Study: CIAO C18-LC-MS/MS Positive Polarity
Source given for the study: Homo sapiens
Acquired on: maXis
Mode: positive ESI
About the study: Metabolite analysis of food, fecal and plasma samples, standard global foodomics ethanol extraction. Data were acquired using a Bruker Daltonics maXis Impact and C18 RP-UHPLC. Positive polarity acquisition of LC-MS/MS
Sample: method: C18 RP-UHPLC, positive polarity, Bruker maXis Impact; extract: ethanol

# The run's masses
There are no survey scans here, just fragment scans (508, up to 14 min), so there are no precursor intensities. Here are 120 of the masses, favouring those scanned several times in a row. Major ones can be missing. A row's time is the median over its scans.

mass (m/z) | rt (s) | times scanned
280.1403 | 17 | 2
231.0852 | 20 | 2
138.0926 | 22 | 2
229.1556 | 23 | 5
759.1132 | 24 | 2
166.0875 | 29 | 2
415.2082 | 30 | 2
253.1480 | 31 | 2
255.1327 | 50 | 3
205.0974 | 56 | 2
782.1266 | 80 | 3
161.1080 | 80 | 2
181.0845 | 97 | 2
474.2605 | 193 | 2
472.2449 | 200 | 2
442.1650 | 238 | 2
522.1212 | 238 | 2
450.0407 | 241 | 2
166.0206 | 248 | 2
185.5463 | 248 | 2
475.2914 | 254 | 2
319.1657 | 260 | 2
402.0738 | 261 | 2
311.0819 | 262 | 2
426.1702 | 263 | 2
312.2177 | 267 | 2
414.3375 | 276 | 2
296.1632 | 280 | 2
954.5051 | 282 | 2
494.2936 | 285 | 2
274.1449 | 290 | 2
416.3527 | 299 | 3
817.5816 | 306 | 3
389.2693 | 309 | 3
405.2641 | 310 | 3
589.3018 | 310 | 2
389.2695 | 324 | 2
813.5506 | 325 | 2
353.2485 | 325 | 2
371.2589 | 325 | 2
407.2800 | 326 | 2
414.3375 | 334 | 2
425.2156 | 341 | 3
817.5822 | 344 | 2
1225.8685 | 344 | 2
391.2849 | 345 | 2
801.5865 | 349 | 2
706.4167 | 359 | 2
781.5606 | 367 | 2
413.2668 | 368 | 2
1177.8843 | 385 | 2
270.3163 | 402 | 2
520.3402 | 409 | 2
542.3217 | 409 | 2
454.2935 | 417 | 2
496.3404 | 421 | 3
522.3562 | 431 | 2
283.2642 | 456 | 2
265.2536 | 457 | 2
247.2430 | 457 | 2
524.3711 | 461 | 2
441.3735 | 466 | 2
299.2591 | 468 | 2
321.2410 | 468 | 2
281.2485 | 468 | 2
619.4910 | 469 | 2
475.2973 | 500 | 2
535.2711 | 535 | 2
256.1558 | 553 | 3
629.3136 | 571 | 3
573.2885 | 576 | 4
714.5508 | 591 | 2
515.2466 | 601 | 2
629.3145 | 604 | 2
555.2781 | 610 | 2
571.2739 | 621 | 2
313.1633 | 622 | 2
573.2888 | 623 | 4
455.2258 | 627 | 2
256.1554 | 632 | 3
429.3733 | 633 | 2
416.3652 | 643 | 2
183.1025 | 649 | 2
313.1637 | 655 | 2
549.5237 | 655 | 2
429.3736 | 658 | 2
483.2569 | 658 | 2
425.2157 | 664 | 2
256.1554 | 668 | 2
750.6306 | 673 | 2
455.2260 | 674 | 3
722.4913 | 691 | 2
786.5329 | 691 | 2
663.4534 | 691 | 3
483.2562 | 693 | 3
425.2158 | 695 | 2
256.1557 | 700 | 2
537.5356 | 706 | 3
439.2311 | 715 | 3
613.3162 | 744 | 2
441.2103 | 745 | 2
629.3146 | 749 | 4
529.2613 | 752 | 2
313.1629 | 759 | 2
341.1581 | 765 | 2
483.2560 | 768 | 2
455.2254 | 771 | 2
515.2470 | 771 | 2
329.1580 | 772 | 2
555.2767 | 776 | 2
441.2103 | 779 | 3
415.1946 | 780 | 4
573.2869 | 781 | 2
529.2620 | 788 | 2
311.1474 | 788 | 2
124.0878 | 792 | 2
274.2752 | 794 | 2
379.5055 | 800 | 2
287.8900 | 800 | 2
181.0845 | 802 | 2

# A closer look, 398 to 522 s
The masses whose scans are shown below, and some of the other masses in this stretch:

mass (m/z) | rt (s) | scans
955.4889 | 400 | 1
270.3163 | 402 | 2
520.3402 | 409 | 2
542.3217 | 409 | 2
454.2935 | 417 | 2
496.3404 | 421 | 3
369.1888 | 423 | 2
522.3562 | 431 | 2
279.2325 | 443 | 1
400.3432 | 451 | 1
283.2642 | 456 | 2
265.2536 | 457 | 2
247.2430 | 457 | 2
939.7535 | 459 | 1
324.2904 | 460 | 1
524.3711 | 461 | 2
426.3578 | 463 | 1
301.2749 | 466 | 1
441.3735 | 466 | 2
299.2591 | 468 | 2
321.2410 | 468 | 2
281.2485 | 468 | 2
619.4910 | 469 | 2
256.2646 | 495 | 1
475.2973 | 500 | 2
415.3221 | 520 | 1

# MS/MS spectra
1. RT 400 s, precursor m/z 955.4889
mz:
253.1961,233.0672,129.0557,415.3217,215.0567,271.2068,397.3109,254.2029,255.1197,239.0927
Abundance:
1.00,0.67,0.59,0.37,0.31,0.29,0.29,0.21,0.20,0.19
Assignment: By mass alone: 129.0557 C6H9O3+. No formula scored well. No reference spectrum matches.

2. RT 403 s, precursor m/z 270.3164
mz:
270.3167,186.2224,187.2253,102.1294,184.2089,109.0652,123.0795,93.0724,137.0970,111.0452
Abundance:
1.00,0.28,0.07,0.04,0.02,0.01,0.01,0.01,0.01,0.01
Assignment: Composition C18H40N+; not identified further. This scan alone may not settle the call. Estimated probability 0.97.
Peak formulas, by exact mass:
102.1294 C6H16N+
186.2224 C12H28N+
270.3167 C18H40N+ precursor

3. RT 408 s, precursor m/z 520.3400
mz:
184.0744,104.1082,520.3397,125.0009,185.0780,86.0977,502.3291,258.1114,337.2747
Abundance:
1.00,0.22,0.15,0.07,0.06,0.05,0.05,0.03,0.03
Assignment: Fragments are those of a lysophosphatidylcholine. Mass fits LPC 18:2, C26H50NO7P, as [M+H]+. Double-bond position and branching are not determined.
Peak formulas, by exact mass:
86.0977 C5H12N+
104.1082 C5H14NO+
125.0009 C2H6O4P+
184.0744 C5H15NO4P+
520.3397 C26H51NO7P+ precursor

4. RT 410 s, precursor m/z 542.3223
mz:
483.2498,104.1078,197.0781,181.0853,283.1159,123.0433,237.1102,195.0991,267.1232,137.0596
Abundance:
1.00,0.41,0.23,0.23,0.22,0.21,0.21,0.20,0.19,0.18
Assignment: Comes out with scan 3, and together they fit one molecule, C26H50NO7P, as [M+H]+ there and [M+Na]+ here. The ion is then C26H50NNaO7P+.
Peak formulas, by exact mass:
104.1078 C5H14NO+
181.0853 C8H14NaO3+
483.2498 C23H41NaO7P+

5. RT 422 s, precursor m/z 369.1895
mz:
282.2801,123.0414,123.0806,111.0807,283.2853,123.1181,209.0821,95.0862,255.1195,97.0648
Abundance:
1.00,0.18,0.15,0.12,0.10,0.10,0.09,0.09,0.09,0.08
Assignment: Tentative composition C19H29O7+. The call may need more than this one scan. Some main peaks are unassigned, so the spectrum may be mixed.

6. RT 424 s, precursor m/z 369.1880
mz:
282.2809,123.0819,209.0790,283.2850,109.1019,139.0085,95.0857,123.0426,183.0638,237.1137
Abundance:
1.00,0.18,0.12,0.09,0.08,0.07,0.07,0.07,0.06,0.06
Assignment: By mass alone: 109.1019 C8H13+, 95.0857 C7H11+. No formula scored well. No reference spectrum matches.

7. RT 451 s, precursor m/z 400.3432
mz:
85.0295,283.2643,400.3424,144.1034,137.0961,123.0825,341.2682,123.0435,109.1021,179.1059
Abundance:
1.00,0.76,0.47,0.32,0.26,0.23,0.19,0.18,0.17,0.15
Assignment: Composition C23H46NO4+; not identified further. Estimated probability 0.99. Likely class: Fatty Acyls.
Peak formulas, by exact mass:
85.0295 C4H5O2+
109.1021 C8H13+
137.0961 C9H13O+
144.1034 C7H14NO2+
283.2643 C18H35O2+
400.3424 C23H46NO4+ precursor

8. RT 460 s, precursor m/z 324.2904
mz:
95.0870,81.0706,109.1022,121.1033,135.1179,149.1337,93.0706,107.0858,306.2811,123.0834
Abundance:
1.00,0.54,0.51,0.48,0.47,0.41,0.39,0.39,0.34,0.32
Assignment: Composition C20H38NO2+; not identified further. Estimated probability 0.99.
Peak formulas, by exact mass:
81.0706 C6H9+
93.0706 C7H9+
95.0870 C7H11+
107.0858 C8H11+
109.1022 C8H13+
135.1179 C10H15+
149.1337 C11H17+
306.2811 C20H36NO+

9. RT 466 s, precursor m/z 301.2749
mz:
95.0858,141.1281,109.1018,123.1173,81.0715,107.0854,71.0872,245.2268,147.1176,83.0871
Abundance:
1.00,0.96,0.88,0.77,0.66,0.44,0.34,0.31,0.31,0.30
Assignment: Tentative composition C18H37O3+. Estimated probability 0.71.
Candidates for C18H36O3 [M+H]+, with the chance of each:
9-hydroxynonyl nonanoate, CCCCCCCCC(=O)OCCCCCCCCCO, p=0.04
7-hydroxyoctadecanoic acid, CCCCCCCCCCCC(O)CCCCCC(=O)O, p=0.04
10(S)-Hydroxyoctadecanoic acid, CCCCCCCCC(O)CCCCCCCCC(=O)O, p=0.04
none of these, p=0.88
Peak formulas, by exact mass:
81.0715 C6H9+
95.0858 C7H11+
107.0854 C8H11+
109.1018 C8H13+
123.1173 C9H15+
141.1281 C9H17O+
147.1176 C11H15+

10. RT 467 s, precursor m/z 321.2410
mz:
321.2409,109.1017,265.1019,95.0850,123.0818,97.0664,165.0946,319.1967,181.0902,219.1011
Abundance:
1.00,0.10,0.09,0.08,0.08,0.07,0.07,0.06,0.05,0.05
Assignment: Composition C18H34NaO3+; not identified further. Another ion of the same compound would help confirm this.

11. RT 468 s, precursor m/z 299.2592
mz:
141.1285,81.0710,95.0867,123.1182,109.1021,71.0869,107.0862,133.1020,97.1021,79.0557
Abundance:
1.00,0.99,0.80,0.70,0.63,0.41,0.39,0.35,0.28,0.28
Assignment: Tentatively 10-Oxooctadecanoic acid, CCCCCCCCC(=O)CCCCCCCCC(=O)O (C18H34O3, [M+H]+). Estimated probability 0.65. Likely class: Fatty Acyls.
Candidates for C18H34O3 [M+H]+, with the chance of each:
10-Oxooctadecanoic acid, CCCCCCCCC(=O)CCCCCCCCC(=O)O, p=0.65
none of these, p=0.35
Peak formulas, by exact mass:
71.0869 C5H11+
79.0557 C6H7+
81.0710 C6H9+
95.0867 C7H11+
97.1021 C7H13+
107.0862 C8H11+
109.1021 C8H13+
123.1182 C9H15+
133.1020 C10H13+
141.1285 C9H17O+

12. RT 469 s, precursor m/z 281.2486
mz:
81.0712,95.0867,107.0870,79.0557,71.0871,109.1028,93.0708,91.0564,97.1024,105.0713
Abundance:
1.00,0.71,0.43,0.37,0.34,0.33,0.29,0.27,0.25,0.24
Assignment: Comes out with scan 11, and together they fit one molecule, C18H34O3, as [M+H]+ there and [M+H-H2O]+ here. Tentatively the lipid FA 18:1;O (C18H34O3, [M+H-H2O]+). Estimated probability 0.57.
Peak formulas, by exact mass:
79.0557 C6H7+
81.0712 C6H9+
93.0708 C7H9+
95.0867 C7H11+
97.1024 C7H13+
105.0713 C8H9+
107.0870 C8H11+
109.1028 C8H13+

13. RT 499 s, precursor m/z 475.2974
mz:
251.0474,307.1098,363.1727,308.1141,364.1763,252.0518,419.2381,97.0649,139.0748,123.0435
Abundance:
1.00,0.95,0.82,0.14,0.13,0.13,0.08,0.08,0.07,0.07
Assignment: Tentative composition C28H44O4P+. This scan alone may not settle the call.

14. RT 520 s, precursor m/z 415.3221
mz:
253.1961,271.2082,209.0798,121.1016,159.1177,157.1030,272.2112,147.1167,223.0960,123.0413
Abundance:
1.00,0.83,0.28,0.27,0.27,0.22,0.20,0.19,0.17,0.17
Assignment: Formula C27H42O3, ion [M+H]+. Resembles diosgenin (CC1CCC2(OC1)OC1CC3C4CC=C5CC(O)CCC5(C)C4CCC3(C)C1C2C) but not peak for peak; possibly an isomer. Belongs to Lipids and lipid-like molecules / Prenol lipids.
Peak formulas, by exact mass:
157.1030 C12H13+
159.1177 C12H15+
253.1961 C19H25+
271.2082 C19H27O+

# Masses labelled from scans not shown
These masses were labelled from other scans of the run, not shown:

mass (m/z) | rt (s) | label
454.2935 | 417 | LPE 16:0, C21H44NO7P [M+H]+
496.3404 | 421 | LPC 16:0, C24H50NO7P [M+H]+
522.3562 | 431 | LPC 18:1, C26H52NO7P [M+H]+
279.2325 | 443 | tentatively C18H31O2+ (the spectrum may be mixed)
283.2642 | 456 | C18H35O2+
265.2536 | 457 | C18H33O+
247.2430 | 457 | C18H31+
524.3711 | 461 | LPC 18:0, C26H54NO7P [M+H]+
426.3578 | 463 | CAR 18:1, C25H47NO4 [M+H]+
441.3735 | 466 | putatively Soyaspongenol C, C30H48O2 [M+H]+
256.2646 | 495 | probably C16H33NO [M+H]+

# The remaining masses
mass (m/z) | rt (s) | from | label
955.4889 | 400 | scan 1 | no label
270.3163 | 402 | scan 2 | probably C18H40N+
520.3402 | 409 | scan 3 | LPC 18:2, C26H50NO7P [M+H]+
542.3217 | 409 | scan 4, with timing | probably [M+Na]+ of the molecule that gives 520.3402 (LPC 18:2)
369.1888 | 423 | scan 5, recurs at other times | tentatively C19H29O7+ (the spectrum may be mixed) (perhaps background, or a peak's tail)
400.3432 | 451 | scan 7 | C23H46NO4+
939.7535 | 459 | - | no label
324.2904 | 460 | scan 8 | C20H38NO2+
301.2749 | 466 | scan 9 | tentatively C18H37O3+
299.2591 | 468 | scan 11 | tentatively 10-Oxooctadecanoic acid, C18H34O3 [M+H]+
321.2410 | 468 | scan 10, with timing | probably [M+Na]+ of the molecule that gives 299.2591 (tentatively 10-Oxooctadecanoic acid)
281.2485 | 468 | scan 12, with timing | probably [M+H-H2O]+ of the molecule that gives 299.2591 (tentatively 10-Oxooctadecanoic acid)
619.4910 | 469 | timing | probably [2M+Na]+ of the molecule that gives 299.2591 (tentatively 10-Oxooctadecanoic acid)
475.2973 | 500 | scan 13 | tentatively C28H44O4P+
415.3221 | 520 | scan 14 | tentatively diosgenin or an isomer, C27H42O3 [M+H]+

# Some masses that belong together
- At 409 s, 2 masses probably come from one molecule, LPC 18:2 (C26H50NO7P): 520.3402 [M+H]+ and 542.3217 [M+Na]+.
- At 468 s, 4 masses probably come from one molecule, tentatively 10-Oxooctadecanoic acid (C18H34O3): 299.2591 [M+H]+, 321.2410 [M+Na]+, 281.2485 [M+H-H2O]+ and 619.4910 [2M+Na]+.